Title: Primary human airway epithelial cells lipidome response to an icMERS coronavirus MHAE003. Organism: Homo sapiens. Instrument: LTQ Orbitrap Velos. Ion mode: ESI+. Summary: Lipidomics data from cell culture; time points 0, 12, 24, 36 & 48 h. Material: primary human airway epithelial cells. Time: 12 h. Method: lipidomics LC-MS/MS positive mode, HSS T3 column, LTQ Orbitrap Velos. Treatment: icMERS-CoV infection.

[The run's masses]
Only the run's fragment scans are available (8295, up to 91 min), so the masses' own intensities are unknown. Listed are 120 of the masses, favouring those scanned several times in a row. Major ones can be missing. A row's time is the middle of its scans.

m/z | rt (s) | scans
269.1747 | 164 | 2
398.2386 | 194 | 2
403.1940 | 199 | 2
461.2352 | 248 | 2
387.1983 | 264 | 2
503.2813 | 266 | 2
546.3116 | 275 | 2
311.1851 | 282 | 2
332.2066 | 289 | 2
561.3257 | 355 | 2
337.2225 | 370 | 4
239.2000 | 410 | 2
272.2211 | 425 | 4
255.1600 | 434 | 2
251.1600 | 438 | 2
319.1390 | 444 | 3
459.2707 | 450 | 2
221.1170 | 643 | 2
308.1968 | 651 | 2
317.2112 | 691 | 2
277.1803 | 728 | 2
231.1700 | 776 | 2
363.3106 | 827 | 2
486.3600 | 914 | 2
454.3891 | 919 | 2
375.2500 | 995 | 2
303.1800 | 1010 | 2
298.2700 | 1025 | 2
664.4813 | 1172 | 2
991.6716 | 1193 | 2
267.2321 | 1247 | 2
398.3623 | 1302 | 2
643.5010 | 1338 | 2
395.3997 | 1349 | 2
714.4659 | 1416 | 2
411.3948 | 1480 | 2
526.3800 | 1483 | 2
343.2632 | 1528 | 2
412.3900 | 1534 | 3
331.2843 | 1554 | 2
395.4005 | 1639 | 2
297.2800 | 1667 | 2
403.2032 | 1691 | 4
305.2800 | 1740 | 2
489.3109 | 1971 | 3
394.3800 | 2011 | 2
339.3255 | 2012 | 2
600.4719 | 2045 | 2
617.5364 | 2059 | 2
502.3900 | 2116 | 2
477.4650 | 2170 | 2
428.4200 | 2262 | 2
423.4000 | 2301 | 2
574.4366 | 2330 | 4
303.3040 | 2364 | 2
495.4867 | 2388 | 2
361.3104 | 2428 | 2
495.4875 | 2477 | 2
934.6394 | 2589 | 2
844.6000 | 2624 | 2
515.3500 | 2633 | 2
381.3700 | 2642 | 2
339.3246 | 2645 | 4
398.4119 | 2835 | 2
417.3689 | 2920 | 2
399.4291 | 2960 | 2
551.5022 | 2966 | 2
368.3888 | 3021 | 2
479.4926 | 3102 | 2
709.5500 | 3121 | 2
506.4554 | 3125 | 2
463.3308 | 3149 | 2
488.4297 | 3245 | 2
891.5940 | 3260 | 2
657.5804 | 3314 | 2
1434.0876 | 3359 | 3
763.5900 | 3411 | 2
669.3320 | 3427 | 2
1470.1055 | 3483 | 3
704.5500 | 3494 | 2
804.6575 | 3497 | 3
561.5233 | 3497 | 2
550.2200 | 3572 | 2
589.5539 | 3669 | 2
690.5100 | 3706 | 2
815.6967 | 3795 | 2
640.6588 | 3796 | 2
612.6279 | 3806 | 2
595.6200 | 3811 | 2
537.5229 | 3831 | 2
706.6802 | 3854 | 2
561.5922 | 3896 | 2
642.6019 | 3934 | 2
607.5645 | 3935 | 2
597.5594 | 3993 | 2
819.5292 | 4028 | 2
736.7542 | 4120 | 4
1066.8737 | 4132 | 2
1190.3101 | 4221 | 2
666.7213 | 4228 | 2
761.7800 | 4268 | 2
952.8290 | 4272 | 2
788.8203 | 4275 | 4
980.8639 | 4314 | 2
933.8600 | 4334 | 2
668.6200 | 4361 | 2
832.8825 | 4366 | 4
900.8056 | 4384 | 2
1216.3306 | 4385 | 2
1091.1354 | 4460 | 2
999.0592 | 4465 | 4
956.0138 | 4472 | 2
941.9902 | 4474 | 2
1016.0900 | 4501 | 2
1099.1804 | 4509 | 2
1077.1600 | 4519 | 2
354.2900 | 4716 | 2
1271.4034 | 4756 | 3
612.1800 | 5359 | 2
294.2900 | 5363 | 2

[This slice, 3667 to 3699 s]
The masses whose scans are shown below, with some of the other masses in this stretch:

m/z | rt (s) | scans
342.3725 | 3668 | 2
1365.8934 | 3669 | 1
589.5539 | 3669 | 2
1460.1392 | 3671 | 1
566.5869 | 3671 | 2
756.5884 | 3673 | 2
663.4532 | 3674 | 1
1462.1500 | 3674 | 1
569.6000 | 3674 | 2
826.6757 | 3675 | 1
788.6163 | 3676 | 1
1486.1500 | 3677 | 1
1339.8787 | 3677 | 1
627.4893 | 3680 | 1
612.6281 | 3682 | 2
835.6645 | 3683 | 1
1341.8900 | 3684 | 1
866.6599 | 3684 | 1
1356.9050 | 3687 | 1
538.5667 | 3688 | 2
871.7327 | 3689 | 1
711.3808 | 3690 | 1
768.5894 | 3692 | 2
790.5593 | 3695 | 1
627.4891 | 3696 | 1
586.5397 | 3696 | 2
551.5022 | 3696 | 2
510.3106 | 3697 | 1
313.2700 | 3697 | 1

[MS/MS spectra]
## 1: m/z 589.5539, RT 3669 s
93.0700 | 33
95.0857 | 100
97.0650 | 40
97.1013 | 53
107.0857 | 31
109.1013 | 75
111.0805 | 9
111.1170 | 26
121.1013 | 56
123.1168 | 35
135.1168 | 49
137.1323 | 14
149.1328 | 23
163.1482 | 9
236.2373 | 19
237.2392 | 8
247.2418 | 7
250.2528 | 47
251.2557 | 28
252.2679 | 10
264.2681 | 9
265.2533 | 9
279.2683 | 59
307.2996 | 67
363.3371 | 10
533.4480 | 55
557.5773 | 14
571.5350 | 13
Likely formula C39H72O3 ([M+H]+, ion C39H73O3+).
Fragment ions:
307.2996 C21H39O+
279.2683 C19H35O+
265.2533 C18H33O+
247.2418 C18H31+
163.1482 C12H19+
149.1328 C11H17+
137.1323 C10H17+
135.1168 C10H15+
123.1168 C9H15+
121.1013 C9H13+
111.1170 C8H15+
111.0805 C7H11O+
109.1013 C8H13+
107.0857 C8H11+
97.1013 C7H13+
97.0650 C6H9O+
95.0857 C7H11+
93.0700 C7H9+

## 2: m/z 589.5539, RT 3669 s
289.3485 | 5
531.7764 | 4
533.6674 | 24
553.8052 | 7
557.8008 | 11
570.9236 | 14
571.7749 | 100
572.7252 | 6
Likely inorganic or metal-containing ion.

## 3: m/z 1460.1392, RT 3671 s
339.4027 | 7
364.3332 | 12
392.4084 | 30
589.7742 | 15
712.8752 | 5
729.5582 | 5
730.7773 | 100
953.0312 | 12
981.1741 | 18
Best ion formula, uncertain: C82H161N2O14P2+. This ion alone may not settle the call. Some main peaks are unassigned, so the spectrum may be mixed.

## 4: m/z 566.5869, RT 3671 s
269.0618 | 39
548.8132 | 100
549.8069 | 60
The ion is C37H76NO2+. This scan alone may not settle the call.

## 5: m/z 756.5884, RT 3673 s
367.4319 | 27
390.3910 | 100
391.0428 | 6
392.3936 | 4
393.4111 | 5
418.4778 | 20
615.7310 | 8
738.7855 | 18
The ion is C43H83NO7P+. This scan alone may not settle the call. Some main peaks are unassigned, so the spectrum may be mixed.

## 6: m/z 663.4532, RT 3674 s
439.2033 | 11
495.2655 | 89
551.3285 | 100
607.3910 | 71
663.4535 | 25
Likely Tris(2,4-di-tert-butylphenyl)phosphate, CC(C)(C)c1ccc(OP(=O)(Oc2ccc(C(C)(C)C)cc2C(C)(C)C)Oc2ccc(C(C)(C)C)cc2C(C)(C)C)c(C(C)(C)C)c1 (C42H63O4P, [M+H]+).
Chance of each structure for C42H63O4P [M+H]+:
Tris(2,4-di-tert-butylphenyl)phosphate, CC(C)(C)c1ccc(OP(=O)(Oc2ccc(C(C)(C)C)cc2C(C)(C)C)Oc2ccc(C(C)(C)C)cc2C(C)(C)C)c(C(C)(C)C)c1 (80%)
tris(3,5-ditert-butylphenyl) phosphate, CC(C)(C)c1cc(OP(=O)(Oc2cc(C(C)(C)C)cc(C(C)(C)C)c2)Oc2cc(C(C)(C)C)cc(C(C)(C)C)c2)cc(C(C)(C)C)c1 (4%)
none of these (16%)
Fragment ions:
663.4535 C42H64O4P+ (precursor)
607.3910 C38H56O4P+ (C4H8 lost)
551.3285 C34H48O4P+
495.2655 C30H40O4P+
439.2033 C26H32O4P+

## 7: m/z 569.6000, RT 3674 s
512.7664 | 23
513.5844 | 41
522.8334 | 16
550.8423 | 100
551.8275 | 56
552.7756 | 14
Likely inorganic or metal-containing ion.

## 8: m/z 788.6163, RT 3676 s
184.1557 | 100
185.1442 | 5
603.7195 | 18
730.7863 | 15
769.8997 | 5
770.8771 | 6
Best ion formula, uncertain: C44H87NO8P+. Some main peaks are unassigned, so the spectrum may be mixed.

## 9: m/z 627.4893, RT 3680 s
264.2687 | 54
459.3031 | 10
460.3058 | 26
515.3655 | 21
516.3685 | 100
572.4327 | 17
The ion is C40H68O3P+. This scan alone may not settle the call.

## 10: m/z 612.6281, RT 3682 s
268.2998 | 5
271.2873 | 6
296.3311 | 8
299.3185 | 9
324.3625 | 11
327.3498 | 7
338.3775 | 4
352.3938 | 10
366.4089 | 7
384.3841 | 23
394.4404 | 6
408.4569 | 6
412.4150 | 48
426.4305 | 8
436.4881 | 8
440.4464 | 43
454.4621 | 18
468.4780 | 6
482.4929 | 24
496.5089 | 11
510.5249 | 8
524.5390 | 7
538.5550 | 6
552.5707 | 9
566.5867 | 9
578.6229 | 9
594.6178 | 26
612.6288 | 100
C39H82NO3+ fits the precursor's mass; [M+H]+ of C39H81NO3. Structure not assigned.
Fragment ions:
612.6288 C39H82NO3+ (precursor)
594.6178 C39H80NO2+ (H2O lost)
566.5867 C37H76NO2+ (C2H6O lost)
552.5707 C36H74NO2+ (C3H8O lost)
538.5550 C35H72NO2+ (C4H10O lost)
524.5390 C34H70NO2+ (C5H12O lost)
510.5249 C33H68NO2+
496.5089 C32H66NO2+
482.4929 C31H64NO2+
468.4780 C30H62NO2+
454.4621 C29H60NO2+
440.4464 C28H58NO2+
436.4881 C30H62N+
426.4305 C27H56NO2+
412.4150 C26H54NO2+
408.4569 C28H58N+
394.4404 C27H56N+
384.3841 C24H50NO2+
366.4089 C25H52N+
352.3938 C24H50N+
338.3775 C23H48N+
324.3625 C22H46N+
296.3311 C20H42N+
268.2998 C18H38N+

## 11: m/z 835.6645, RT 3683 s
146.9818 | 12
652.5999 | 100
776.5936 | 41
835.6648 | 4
Lipid SM 42:2;O2 (C47H93N2O6P, [M+Na]+); chains and positions are not fixed.
Fragment ions:
835.6648 C47H93N2NaO6P+ (precursor)
776.5936 C44H84NNaO6P+ (C3H9N lost)
146.9818 C2H5NaO4P+

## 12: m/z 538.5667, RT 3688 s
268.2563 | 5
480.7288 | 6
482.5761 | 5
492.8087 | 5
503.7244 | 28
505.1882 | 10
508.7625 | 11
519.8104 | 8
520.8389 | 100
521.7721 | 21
Likely inorganic or metal-containing ion.

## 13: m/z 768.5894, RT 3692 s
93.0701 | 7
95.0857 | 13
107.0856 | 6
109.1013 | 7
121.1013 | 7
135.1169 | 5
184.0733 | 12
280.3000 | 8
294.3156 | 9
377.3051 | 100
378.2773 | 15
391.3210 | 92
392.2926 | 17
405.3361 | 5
The ion is C44H83NO7P+. Class: Glycerophospholipids.
Fragment ions:
405.3361 C26H45O3+
391.3210 C25H43O3+
377.3051 C24H41O3+
294.3156 C20H40N+
280.3000 C19H38N+
184.0733 C5H15NO4P+
135.1169 C10H15+
121.1013 C9H13+
109.1013 C8H13+
107.0856 C8H11+
95.0857 C7H11+
93.0701 C7H9+

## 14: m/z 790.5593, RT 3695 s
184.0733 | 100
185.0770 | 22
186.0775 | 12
Likely formula C42H80NO10P ([M+H]+, ion C42H81NO10P+). Class: Glycerophospholipids. This scan alone may not settle the call.
Fragment ions:
184.0733 C5H15NO4P+

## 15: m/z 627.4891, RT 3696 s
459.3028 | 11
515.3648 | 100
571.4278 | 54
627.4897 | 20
Likely formula C40H67O3P ([M+H]+, ion C40H68O3P+).
Fragment ions:
627.4897 C40H68O3P+ (precursor)
571.4278 C36H60O3P+ (C4H8 lost)
515.3648 C32H52O3P+
459.3028 C28H44O3P+

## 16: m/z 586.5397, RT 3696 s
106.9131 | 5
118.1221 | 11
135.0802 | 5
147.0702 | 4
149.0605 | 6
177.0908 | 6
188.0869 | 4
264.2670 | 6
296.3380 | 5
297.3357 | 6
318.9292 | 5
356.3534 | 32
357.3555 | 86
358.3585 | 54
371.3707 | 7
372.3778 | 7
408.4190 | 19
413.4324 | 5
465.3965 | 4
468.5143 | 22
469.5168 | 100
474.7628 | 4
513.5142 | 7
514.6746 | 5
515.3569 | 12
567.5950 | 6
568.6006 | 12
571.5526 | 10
Best ion formula, uncertain: C35H72NO5+.

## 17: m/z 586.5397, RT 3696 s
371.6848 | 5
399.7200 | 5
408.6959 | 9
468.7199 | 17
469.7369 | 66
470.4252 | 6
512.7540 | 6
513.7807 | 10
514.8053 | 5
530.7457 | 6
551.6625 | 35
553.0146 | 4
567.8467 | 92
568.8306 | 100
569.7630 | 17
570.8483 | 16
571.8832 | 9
Best ion formula, uncertain: C35H72NO5+. Some main peaks are unassigned, so the spectrum may be mixed.

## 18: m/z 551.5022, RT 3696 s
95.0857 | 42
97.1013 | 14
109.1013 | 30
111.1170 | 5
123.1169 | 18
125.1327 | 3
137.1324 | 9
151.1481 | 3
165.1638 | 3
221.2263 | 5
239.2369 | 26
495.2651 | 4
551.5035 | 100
The ion is C35H67O4+. Class: Glycerolipids.
Fragment ions:
551.5035 C35H67O4+ (precursor)
239.2369 C16H31O+
221.2263 C16H29+
165.1638 C12H21+
151.1481 C11H19+
137.1324 C10H17+
125.1327 C9H17+
123.1169 C9H15+
111.1170 C8H15+
109.1013 C8H13+
97.1013 C7H13+
95.0857 C7H11+

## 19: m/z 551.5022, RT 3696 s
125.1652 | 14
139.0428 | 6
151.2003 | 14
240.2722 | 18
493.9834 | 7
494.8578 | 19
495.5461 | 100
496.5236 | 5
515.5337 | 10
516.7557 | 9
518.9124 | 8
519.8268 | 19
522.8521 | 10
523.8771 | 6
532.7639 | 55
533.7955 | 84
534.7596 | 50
Likely inorganic or metal-containing ion.

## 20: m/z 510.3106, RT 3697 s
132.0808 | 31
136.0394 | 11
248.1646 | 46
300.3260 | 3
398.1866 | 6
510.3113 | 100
Likely Cyasorb, CCCCCCCCOc1ccc(-c2nc(-c3ccc(C)cc3C)nc(-c3ccc(C)cc3C)n2)c(O)c1 (C33H39N3O2, [M+H]+). Class: Phenol ethers.
Chance of each structure for C33H39N3O2 [M+H]+:
Cyasorb, CCCCCCCCOc1ccc(-c2nc(-c3ccc(C)cc3C)nc(-c3ccc(C)cc3C)n2)c(O)c1 (82%)
CCCCC(CC)COc1ccc(-c2nc(-c3ccc(C)cc3C)nc(-c3ccc(C)cc3C)n2)c(O)c1 (3%)
none of these (15%)
Fragment ions:
510.3113 C33H40N3O2+ (precursor)
398.1866 C25H24N3O2+
248.1646 C15H22NO2+
136.0394 C7H6NO2+
132.0808 C9H10N+

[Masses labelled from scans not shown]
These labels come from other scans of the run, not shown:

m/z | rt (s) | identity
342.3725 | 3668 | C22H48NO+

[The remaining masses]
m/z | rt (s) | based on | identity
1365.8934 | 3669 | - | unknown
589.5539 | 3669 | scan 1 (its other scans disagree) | probably C39H72O3 [M+H]+
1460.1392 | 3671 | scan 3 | tentatively C82H161N2O14P2+ (the spectrum may be mixed)
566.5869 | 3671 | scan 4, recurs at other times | probably C37H76NO2+ (perhaps background, or a peak's tail)
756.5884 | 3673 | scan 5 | probably C43H83NO7P+ (the spectrum may be mixed)
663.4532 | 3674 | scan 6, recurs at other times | likely Tris(2,4-di-tert-butylphenyl)phosphate, C42H63O4P [M+H]+, usually a lab contaminant (perhaps background, or a peak's tail)
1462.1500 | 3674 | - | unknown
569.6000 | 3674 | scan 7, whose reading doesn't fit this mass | unknown
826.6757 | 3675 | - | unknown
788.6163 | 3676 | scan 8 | tentatively C44H87NO8P+ (the spectrum may be mixed)
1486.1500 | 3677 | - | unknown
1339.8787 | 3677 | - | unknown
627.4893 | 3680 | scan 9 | probably C40H68O3P+
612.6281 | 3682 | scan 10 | probably C39H81NO3 [M+H]+
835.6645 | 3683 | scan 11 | SM 42:2;O2, C47H93N2O6P [M+Na]+
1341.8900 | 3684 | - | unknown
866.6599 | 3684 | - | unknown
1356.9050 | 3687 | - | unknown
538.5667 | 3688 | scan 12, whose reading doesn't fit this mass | unknown
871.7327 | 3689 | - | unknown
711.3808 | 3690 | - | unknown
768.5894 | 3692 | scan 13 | C44H83NO7P+
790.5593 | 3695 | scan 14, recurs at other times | probably C42H80NO10P [M+H]+ (perhaps background, or a peak's tail)
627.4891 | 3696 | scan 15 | probably C40H67O3P [M+H]+
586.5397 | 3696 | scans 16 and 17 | tentatively C35H72NO5+
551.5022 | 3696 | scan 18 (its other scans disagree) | C35H67O4+
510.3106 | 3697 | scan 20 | likely Cyasorb, C33H39N3O2 [M+H]+, usually a lab contaminant
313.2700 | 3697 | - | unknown